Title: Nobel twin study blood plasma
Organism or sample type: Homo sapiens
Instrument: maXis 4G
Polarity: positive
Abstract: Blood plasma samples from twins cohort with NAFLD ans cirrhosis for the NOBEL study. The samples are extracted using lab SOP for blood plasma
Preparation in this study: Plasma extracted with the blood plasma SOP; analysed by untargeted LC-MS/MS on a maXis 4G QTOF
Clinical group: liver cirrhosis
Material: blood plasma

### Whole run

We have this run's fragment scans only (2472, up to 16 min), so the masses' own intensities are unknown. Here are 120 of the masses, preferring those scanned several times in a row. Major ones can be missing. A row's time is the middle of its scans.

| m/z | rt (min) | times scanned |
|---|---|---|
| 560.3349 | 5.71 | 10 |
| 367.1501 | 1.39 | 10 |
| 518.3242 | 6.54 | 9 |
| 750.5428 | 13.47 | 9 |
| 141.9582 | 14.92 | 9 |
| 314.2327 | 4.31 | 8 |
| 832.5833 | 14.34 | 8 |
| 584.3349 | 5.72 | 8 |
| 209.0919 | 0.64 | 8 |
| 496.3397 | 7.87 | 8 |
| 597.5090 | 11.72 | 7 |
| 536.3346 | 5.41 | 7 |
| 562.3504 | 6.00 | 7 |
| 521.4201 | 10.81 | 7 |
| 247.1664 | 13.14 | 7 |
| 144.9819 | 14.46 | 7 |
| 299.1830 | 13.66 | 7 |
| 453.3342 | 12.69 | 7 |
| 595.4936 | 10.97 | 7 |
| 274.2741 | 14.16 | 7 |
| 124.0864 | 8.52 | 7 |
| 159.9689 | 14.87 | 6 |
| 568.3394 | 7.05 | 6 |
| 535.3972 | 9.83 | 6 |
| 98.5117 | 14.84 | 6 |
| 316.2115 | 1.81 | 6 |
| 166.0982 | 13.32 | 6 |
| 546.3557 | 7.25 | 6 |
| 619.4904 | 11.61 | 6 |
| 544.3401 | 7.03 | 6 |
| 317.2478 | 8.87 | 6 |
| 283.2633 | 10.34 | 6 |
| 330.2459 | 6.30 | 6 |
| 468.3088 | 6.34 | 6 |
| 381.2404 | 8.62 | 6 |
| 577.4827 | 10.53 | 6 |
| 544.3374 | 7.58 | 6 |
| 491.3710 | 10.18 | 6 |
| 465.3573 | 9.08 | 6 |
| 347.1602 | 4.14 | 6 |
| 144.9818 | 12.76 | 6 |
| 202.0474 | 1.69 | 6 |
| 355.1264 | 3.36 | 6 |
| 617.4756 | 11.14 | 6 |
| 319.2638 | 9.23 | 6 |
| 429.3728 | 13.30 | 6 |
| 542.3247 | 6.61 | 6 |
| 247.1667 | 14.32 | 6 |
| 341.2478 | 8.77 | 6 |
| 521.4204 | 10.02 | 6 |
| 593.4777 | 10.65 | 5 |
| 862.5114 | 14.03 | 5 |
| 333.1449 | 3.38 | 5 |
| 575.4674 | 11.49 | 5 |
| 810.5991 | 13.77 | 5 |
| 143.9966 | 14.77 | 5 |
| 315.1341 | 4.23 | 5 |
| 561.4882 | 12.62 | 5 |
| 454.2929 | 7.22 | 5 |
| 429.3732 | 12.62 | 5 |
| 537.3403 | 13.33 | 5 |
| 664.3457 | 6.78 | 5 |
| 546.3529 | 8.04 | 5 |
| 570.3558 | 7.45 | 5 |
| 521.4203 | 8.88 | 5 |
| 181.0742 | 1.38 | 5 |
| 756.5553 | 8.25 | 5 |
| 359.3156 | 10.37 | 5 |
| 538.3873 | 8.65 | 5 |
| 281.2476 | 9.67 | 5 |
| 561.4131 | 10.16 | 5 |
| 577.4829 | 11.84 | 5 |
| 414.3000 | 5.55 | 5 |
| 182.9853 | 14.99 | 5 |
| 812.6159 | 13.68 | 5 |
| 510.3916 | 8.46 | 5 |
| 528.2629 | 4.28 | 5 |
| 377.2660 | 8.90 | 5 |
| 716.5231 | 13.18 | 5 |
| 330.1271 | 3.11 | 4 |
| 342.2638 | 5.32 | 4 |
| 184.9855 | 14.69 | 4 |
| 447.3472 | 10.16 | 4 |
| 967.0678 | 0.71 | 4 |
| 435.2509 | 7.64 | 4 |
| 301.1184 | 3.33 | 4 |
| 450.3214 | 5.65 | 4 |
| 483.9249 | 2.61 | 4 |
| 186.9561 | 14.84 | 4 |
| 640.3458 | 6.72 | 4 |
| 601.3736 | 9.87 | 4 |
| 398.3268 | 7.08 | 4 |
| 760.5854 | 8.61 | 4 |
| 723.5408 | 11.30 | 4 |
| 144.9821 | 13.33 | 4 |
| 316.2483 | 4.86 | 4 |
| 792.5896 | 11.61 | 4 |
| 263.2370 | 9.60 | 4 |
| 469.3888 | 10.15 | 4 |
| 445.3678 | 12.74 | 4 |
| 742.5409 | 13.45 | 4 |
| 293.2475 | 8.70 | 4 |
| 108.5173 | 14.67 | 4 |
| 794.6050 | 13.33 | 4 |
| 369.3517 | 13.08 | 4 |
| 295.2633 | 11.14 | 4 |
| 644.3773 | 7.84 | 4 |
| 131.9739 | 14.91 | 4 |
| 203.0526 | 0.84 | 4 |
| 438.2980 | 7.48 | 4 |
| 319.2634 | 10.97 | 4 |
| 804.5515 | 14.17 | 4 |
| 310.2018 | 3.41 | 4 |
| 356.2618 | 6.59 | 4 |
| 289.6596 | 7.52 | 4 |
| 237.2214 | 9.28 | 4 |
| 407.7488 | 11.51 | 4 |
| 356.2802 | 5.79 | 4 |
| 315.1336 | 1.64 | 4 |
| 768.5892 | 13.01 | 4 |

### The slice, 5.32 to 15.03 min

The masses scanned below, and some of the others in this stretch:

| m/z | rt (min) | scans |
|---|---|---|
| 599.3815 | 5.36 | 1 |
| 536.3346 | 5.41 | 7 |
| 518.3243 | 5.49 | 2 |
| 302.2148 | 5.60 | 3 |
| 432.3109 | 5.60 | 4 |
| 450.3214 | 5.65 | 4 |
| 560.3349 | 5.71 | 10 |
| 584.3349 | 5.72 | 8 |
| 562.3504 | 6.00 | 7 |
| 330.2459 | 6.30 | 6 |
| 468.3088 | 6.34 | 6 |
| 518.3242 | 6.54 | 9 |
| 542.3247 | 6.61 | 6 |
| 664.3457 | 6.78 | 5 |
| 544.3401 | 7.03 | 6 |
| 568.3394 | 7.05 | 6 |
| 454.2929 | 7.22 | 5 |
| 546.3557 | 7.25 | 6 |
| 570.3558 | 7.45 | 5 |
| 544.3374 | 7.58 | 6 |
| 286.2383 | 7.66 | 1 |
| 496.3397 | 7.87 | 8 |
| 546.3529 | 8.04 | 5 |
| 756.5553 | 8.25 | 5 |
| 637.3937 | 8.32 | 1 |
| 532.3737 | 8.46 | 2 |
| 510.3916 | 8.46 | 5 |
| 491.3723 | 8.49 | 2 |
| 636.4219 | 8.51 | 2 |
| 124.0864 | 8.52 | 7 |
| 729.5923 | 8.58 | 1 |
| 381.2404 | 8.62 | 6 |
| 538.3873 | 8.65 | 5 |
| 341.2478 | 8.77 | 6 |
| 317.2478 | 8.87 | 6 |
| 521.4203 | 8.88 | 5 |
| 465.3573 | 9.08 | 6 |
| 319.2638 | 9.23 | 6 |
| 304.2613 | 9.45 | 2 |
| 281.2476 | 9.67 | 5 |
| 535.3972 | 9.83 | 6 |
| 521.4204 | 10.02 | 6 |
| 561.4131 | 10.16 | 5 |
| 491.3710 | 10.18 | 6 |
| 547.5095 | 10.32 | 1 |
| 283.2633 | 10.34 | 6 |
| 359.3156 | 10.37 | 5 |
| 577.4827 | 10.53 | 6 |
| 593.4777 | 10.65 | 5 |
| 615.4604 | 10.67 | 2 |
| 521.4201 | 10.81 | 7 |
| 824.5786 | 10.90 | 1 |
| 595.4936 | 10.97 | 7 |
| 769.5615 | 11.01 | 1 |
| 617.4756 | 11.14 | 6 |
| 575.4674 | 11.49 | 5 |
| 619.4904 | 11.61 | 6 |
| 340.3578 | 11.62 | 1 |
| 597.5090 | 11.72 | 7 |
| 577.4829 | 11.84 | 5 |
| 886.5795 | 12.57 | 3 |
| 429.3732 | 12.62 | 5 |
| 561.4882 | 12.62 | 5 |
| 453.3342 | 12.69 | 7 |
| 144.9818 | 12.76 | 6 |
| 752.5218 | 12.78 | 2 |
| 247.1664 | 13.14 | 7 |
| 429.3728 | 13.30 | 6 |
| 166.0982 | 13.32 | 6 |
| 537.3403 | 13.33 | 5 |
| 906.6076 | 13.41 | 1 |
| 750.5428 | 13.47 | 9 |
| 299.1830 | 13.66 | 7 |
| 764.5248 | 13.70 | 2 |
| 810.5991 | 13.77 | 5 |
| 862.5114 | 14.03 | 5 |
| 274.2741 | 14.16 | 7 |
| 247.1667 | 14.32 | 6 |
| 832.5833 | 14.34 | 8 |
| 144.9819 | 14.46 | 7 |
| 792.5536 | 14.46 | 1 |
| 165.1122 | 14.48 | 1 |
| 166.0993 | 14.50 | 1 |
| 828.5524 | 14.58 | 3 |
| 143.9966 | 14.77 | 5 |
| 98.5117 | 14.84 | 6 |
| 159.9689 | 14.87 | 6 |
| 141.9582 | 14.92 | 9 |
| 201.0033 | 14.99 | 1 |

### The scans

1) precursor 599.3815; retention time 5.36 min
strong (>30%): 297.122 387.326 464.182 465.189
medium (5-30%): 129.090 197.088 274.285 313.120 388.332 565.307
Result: Best ion formula, uncertain: C32H55O10+. A better scan would help confirm this. Some main peaks are unassigned, so the spectrum may be mixed.

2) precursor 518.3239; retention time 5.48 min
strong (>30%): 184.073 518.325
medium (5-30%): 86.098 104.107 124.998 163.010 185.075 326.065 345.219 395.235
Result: Lipid: LPC 18:3 (C26H48NO7P, [M+H]+). Double-bond position and branching are not determined.
Peaks:
m/z 104.107 C5H14NO+
m/z 184.073 C5H15NO4P+
m/z 345.219 C18H34O4P+
m/z 518.325 C26H49NO7P+ (precursor)

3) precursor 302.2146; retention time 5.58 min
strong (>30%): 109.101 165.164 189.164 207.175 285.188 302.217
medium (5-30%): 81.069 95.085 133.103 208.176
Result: Ion formula C16H32NO2S+; adduct and structure open. Estimated probability 0.97.
Peaks:
m/z 81.069 C6H9+
m/z 95.085 C7H11+
m/z 109.101 C8H13+
m/z 133.103 C7H17S+
m/z 165.164 C12H21+
m/z 189.164 C14H21+
m/z 207.175 C14H23O+
m/z 285.188 C16H29O2S+ (loss of NH3)
m/z 302.217 C16H32NO2S+ (precursor)

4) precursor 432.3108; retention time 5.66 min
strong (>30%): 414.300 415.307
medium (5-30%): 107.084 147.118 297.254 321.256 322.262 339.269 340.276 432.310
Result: Ion formula C26H42NO4+; adduct and structure open. Estimated probability 1.00.
Peaks:
m/z 321.256 C24H33+
m/z 414.300 C26H40NO3+ (loss of H2O)
m/z 432.310 C26H42NO4+ (precursor)

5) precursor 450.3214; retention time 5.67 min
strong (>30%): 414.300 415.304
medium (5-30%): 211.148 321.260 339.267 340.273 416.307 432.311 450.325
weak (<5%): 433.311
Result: Glycoursodeoxycholic acid, C26H43NO5, [M+H]+, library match (level 2). SMILES CC(CCC(=O)NCC(=O)O)C1CCC2C3C(O)CC4CC(O)CCC4(C)C3CCC12C The isomer Glycohyodeoxycholic acid (CC(CCC(=O)NCC(=O)O)C1CCC2C3CC(O)C4CC(O)CCC4(C)C3CCC12C) fits about as well. Class: Lipids and lipid-like molecules > Steroids and steroid derivatives.
Peaks:
m/z 211.148 C16H19+
m/z 339.267 C24H35O+
m/z 414.300 C26H40NO3+ (loss of 2 H2O)
m/z 432.311 C26H42NO4+ (loss of H2O)
m/z 450.325 C26H44NO5+ (precursor)

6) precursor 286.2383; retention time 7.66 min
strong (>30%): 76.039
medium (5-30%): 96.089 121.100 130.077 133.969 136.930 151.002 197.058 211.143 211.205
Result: Likely formula C16H31NO3 ([M+H]+, ion C16H32NO3+). Estimated probability 0.70. Likely class: Carboxylic acids and derivatives.
Peaks:
m/z 76.039 C2H6NO2+
m/z 121.100 C9H13+
m/z 211.205 C14H27O+ (loss of C2H5NO2)
Possible structures for C16H31NO3 [M+H]+ (probability):
Gly-C14:0, CCCCCCCCCCCCCC(=O)NCC(=O)O, p=0.26
other, p=0.74

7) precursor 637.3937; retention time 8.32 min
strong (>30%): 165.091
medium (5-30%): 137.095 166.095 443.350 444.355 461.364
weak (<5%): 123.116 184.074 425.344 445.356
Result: Likely formula C35H56O10 ([M+H]+, ion C35H57O10+). Estimated probability 0.87. Likely class: Prenol lipids.
Peaks:
m/z 137.095 C9H13O+
m/z 165.091 C10H13O2+
m/z 443.350 C29H47O3+
Possible structures for C35H56O10 [M+H]+ (probability):
Cc1c(C)c2c(c(C)c1O)CCC(C)(CCCC(C)CCCC(C)CCCC(C)C(=O)OC1OC(C(=O)O)C(O)C(O)C1O)O2 (in silico), p=0.10
other, p=0.90

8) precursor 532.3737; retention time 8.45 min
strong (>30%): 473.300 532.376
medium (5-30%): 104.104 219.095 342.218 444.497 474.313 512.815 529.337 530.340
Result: Tentatively the lipid LPC O-18:0 (C26H56NO6P, [M+Na]+).

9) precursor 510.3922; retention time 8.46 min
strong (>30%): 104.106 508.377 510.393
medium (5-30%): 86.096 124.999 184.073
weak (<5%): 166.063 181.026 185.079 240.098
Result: Appears at about the same time as scan 8, and together they fit one molecule, C26H56NO6P, as [M+Na]+ there and [M+H]+ here. So this ion is probably C26H57NO6P+.
Peaks:
m/z 86.096 C5H12N+
m/z 104.106 C5H14NO+
m/z 124.999 C2H6O4P+
m/z 166.063 C5H13NO3P+
m/z 181.026 C5H10O5P+
m/z 184.073 C5H15NO4P+
m/z 240.098 C8H19NO5P+
m/z 510.393 C26H57NO6P+ (precursor)

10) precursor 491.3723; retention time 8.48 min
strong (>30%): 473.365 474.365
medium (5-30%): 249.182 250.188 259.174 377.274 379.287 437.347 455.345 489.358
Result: Best ion formula, uncertain: C30H51O5+.

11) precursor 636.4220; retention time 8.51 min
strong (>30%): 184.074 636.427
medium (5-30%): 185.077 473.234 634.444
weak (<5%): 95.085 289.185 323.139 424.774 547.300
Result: Best ion formula, uncertain: C32H63NO9P+. A better scan would help confirm this.

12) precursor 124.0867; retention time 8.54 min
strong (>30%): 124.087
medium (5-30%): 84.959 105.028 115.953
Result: Best ion formula, uncertain: C6H10N3+. A better scan would help confirm this.

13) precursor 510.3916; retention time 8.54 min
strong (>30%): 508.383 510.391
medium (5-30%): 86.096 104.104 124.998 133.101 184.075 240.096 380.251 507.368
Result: Comes out with scan 8, and together they fit one molecule, C26H56NO6P, as [M+Na]+ there and [M+H]+ here. So this ion is probably C26H57NO6P+.

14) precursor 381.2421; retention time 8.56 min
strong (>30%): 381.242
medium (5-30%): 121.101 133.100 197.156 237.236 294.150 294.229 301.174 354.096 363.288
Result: Best ion formula, uncertain: C25H33O3+. Some main peaks are unassigned, so the spectrum may be mixed.

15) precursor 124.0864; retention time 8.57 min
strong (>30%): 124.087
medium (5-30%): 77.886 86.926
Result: Best ion formula, uncertain: C6H10N3+. A better scan would help confirm this.

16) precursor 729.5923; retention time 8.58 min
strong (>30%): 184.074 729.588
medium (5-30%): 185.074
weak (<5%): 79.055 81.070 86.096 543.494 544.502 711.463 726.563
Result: [M+H]+ of SM 36:2;O2, C41H81N2O6P. A better scan would help confirm this. Estimated probability 0.93.
Peaks:
m/z 81.070 C6H9+
m/z 86.096 C5H12N+
m/z 729.588 C41H82N2O6P+ (precursor)

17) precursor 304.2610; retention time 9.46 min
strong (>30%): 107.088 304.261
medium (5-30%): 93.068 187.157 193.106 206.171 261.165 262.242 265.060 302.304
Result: Ion formula C18H35NNaO+; adduct and structure open. Another ion of the same compound would help confirm this. Some main peaks are unassigned, so the spectrum may be mixed.

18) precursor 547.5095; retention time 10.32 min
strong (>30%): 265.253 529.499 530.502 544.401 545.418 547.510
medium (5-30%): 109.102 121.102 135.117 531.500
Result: Best ion formula, uncertain: C36H67O3+.

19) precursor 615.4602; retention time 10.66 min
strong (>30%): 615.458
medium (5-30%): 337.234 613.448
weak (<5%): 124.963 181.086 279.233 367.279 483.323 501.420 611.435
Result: Best ion formula, uncertain: C36H64NaO6+.

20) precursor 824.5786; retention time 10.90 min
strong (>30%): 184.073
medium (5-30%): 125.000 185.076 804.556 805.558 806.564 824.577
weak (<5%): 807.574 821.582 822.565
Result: Probably PC 38:5;O, C46H82NO9P, as [M+H]+. Estimated probability 0.89.
Peaks:
m/z 125.000 C2H6O4P+
m/z 184.073 C5H15NO4P+
m/z 824.577 C46H83NO9P+ (precursor)

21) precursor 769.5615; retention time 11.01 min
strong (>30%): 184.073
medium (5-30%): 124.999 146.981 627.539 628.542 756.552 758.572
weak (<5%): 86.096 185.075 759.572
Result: Best ion formula, uncertain: C41H83KN2O6P+. Another ion of the same compound would help confirm this. Estimated probability 0.59.

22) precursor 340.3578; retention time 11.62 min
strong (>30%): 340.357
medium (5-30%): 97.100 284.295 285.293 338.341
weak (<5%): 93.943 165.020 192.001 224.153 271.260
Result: Best ion formula, uncertain: C22H46NO+.

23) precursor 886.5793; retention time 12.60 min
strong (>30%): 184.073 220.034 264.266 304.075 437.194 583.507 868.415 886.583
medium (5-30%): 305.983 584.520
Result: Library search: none. Formula: undetermined.

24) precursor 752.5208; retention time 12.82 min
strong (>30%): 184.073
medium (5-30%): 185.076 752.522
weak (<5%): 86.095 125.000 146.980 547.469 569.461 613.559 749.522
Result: Ion formula C40H76NNaO8P+; adduct and structure open. Estimated probability 0.96. Likely class: Glycerophospholipids. A better scan would help confirm this.

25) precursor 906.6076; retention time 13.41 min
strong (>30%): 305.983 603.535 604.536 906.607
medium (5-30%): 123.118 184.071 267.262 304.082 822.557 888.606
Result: Likely formula C47H85O13P ([M+NH4]+, ion C47H89NO13P+).

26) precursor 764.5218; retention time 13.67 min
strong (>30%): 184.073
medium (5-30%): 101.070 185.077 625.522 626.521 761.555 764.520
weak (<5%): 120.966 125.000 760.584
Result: Best ion formula, uncertain: C43H75NO8P+. Estimated probability 0.90. Likely class: Glycerophospholipids.
Peaks:
m/z 125.000 C2H6O4P+
m/z 184.073 C5H15NO4P+
m/z 764.520 C43H75NO8P+ (precursor)

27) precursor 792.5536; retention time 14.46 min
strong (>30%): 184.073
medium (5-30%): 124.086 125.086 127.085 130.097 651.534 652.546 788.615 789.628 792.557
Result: Ion formula C45H79NO8P+; adduct and structure open. Estimated probability 0.91. Likely class: Glycerophospholipids. A better scan would help confirm this.
Peaks:
m/z 184.073 C5H15NO4P+
m/z 651.534 C43H71O4+
m/z 792.557 C45H79NO8P+ (precursor)

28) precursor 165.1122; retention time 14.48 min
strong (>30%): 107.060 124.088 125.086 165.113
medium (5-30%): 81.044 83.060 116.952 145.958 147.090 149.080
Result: Best ion formula, uncertain: C7H17O4+. Possibly formed in the source. Some main peaks are unassigned, so the spectrum may be mixed.

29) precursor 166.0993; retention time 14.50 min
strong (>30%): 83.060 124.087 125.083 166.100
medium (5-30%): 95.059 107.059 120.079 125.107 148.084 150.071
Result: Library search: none. Formula: undetermined. Small ions: 124.087 C6H10N3+.

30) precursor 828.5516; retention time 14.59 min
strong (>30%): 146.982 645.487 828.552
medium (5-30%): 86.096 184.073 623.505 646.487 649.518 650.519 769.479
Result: Best ion formula, uncertain: C46H80NNaO8P+. Estimated probability 0.53.
Peaks:
m/z 86.096 C5H12N+
m/z 146.982 C2H5NaO4P+
m/z 623.505 C44H65NO+•
m/z 645.487 C43H65O4+
m/z 649.518 C43H69O4+
m/z 828.552 C46H80NNaO8P+ (precursor)

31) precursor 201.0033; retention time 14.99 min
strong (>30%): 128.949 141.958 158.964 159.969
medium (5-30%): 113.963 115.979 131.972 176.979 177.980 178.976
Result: Likely inorganic or metal-containing ion. Estimated probability 0.80.

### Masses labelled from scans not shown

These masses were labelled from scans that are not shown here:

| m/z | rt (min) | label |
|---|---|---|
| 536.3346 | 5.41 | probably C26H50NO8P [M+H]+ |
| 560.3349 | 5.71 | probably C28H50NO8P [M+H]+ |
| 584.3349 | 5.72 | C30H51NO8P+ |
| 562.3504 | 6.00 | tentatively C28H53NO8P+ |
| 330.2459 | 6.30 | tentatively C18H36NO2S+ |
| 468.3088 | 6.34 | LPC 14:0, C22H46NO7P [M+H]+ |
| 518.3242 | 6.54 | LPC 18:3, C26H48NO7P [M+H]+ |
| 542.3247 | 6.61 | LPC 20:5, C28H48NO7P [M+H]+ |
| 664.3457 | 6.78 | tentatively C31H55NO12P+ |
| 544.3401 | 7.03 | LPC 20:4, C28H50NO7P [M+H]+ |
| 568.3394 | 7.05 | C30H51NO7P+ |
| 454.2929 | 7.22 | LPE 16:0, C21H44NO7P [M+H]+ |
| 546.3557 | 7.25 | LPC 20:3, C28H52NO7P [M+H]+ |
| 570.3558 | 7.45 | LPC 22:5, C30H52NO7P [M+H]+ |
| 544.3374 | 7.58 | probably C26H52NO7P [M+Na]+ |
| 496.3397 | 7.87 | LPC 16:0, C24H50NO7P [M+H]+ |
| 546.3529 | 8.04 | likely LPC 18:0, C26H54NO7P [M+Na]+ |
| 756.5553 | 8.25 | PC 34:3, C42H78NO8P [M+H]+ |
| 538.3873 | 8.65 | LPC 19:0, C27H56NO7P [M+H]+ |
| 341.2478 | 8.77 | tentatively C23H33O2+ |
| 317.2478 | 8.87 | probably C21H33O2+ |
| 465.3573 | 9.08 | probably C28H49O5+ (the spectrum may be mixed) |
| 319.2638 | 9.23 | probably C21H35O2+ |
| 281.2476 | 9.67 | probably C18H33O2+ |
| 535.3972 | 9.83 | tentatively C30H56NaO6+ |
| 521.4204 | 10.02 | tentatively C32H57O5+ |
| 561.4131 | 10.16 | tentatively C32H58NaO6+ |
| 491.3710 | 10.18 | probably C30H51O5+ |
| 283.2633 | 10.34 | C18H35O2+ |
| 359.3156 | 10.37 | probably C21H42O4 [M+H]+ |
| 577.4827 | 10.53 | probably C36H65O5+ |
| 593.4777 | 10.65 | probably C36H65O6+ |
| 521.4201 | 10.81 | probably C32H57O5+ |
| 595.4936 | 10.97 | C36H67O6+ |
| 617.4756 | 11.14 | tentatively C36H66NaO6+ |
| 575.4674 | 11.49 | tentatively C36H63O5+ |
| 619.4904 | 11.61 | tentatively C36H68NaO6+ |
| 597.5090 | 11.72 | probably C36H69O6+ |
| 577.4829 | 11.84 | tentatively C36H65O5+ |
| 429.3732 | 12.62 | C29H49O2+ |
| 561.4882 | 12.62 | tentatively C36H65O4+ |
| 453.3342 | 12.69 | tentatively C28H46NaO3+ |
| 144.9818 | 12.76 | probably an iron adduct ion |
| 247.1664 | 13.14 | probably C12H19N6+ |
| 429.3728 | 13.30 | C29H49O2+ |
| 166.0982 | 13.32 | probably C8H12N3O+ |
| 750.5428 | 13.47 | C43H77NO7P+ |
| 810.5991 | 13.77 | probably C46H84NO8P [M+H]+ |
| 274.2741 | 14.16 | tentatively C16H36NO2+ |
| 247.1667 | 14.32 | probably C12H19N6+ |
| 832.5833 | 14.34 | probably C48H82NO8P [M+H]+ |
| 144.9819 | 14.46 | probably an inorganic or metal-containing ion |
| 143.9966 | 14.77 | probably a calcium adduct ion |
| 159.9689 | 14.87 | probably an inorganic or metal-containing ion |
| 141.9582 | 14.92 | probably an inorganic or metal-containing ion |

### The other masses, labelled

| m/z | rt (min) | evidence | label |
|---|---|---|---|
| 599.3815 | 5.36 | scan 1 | tentatively C32H55O10+ (the spectrum may be mixed) |
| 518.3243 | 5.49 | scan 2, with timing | LPC 18:3, C26H48NO7P [M+H]+, though it may just be [M+H-H2O]+ of the molecule that gives 536.3346 (C26H50NO8P) |
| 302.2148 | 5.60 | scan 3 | C16H32NO2S+ |
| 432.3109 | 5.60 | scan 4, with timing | probably [M+H-H2O]+ of the molecule that gives 450.3214 (putatively Glycoursodeoxycholic acid or an isomer) |
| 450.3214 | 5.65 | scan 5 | putatively Glycoursodeoxycholic acid or an isomer, C26H43NO5 [M+H]+ |
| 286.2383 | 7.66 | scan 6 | probably C16H31NO3 [M+H]+ |
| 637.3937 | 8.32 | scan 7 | probably C35H56O10 [M+H]+ |
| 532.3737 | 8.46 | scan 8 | tentatively LPC O-18:0, C26H56NO6P [M+Na]+ |
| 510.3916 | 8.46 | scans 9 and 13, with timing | probably [M+H]+ of the molecule that gives 532.3737 (tentatively LPC O-18:0) |
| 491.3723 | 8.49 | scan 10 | tentatively C30H51O5+ |
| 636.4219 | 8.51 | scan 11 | tentatively C32H63NO9P+ |
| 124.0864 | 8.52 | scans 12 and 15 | tentatively C6H10N3+ |
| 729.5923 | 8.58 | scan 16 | likely SM 36:2;O2, C41H81N2O6P [M+H]+ |
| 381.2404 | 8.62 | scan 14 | tentatively C25H33O3+ (the spectrum may be mixed) |
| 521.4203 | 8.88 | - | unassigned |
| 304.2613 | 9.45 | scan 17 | probably C18H35NNaO+ (the spectrum may be mixed) |
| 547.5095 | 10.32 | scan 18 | tentatively C36H67O3+ |
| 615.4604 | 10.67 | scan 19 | tentatively C36H64NaO6+ |
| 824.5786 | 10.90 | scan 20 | likely PC 38:5;O, C46H82NO9P [M+H]+ |
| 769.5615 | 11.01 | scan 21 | tentatively C41H83KN2O6P+ |
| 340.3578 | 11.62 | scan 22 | tentatively C22H46NO+ |
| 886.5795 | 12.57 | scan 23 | unassigned |
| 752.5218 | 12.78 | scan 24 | probably C40H76NNaO8P+ |
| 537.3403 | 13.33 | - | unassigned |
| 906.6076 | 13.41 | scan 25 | probably C47H85O13P [M+NH4]+ |
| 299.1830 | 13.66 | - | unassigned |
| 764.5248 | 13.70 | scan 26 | tentatively C43H75NO8P+ |
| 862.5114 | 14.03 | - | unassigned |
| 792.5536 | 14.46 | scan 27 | probably C45H79NO8P+ |
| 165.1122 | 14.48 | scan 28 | tentatively C7H17O4+ (the spectrum may be mixed) |
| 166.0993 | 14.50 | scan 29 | unassigned |
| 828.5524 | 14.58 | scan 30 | tentatively C46H80NNaO8P+ |
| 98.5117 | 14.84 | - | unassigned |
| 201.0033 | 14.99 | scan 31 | probably an inorganic or metal-containing ion |

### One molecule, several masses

- At 5.65 min, 2 masses probably come from one molecule, putatively Glycoursodeoxycholic acid or an isomer (C26H43NO5): 450.3214 [M+H]+ and 432.3109 [M+H-H2O]+.
- At 8.46 min, 2 masses probably come from one molecule, tentatively LPC O-18:0 (C26H56NO6P): 532.3737 [M+Na]+ and 510.3916 [M+H]+.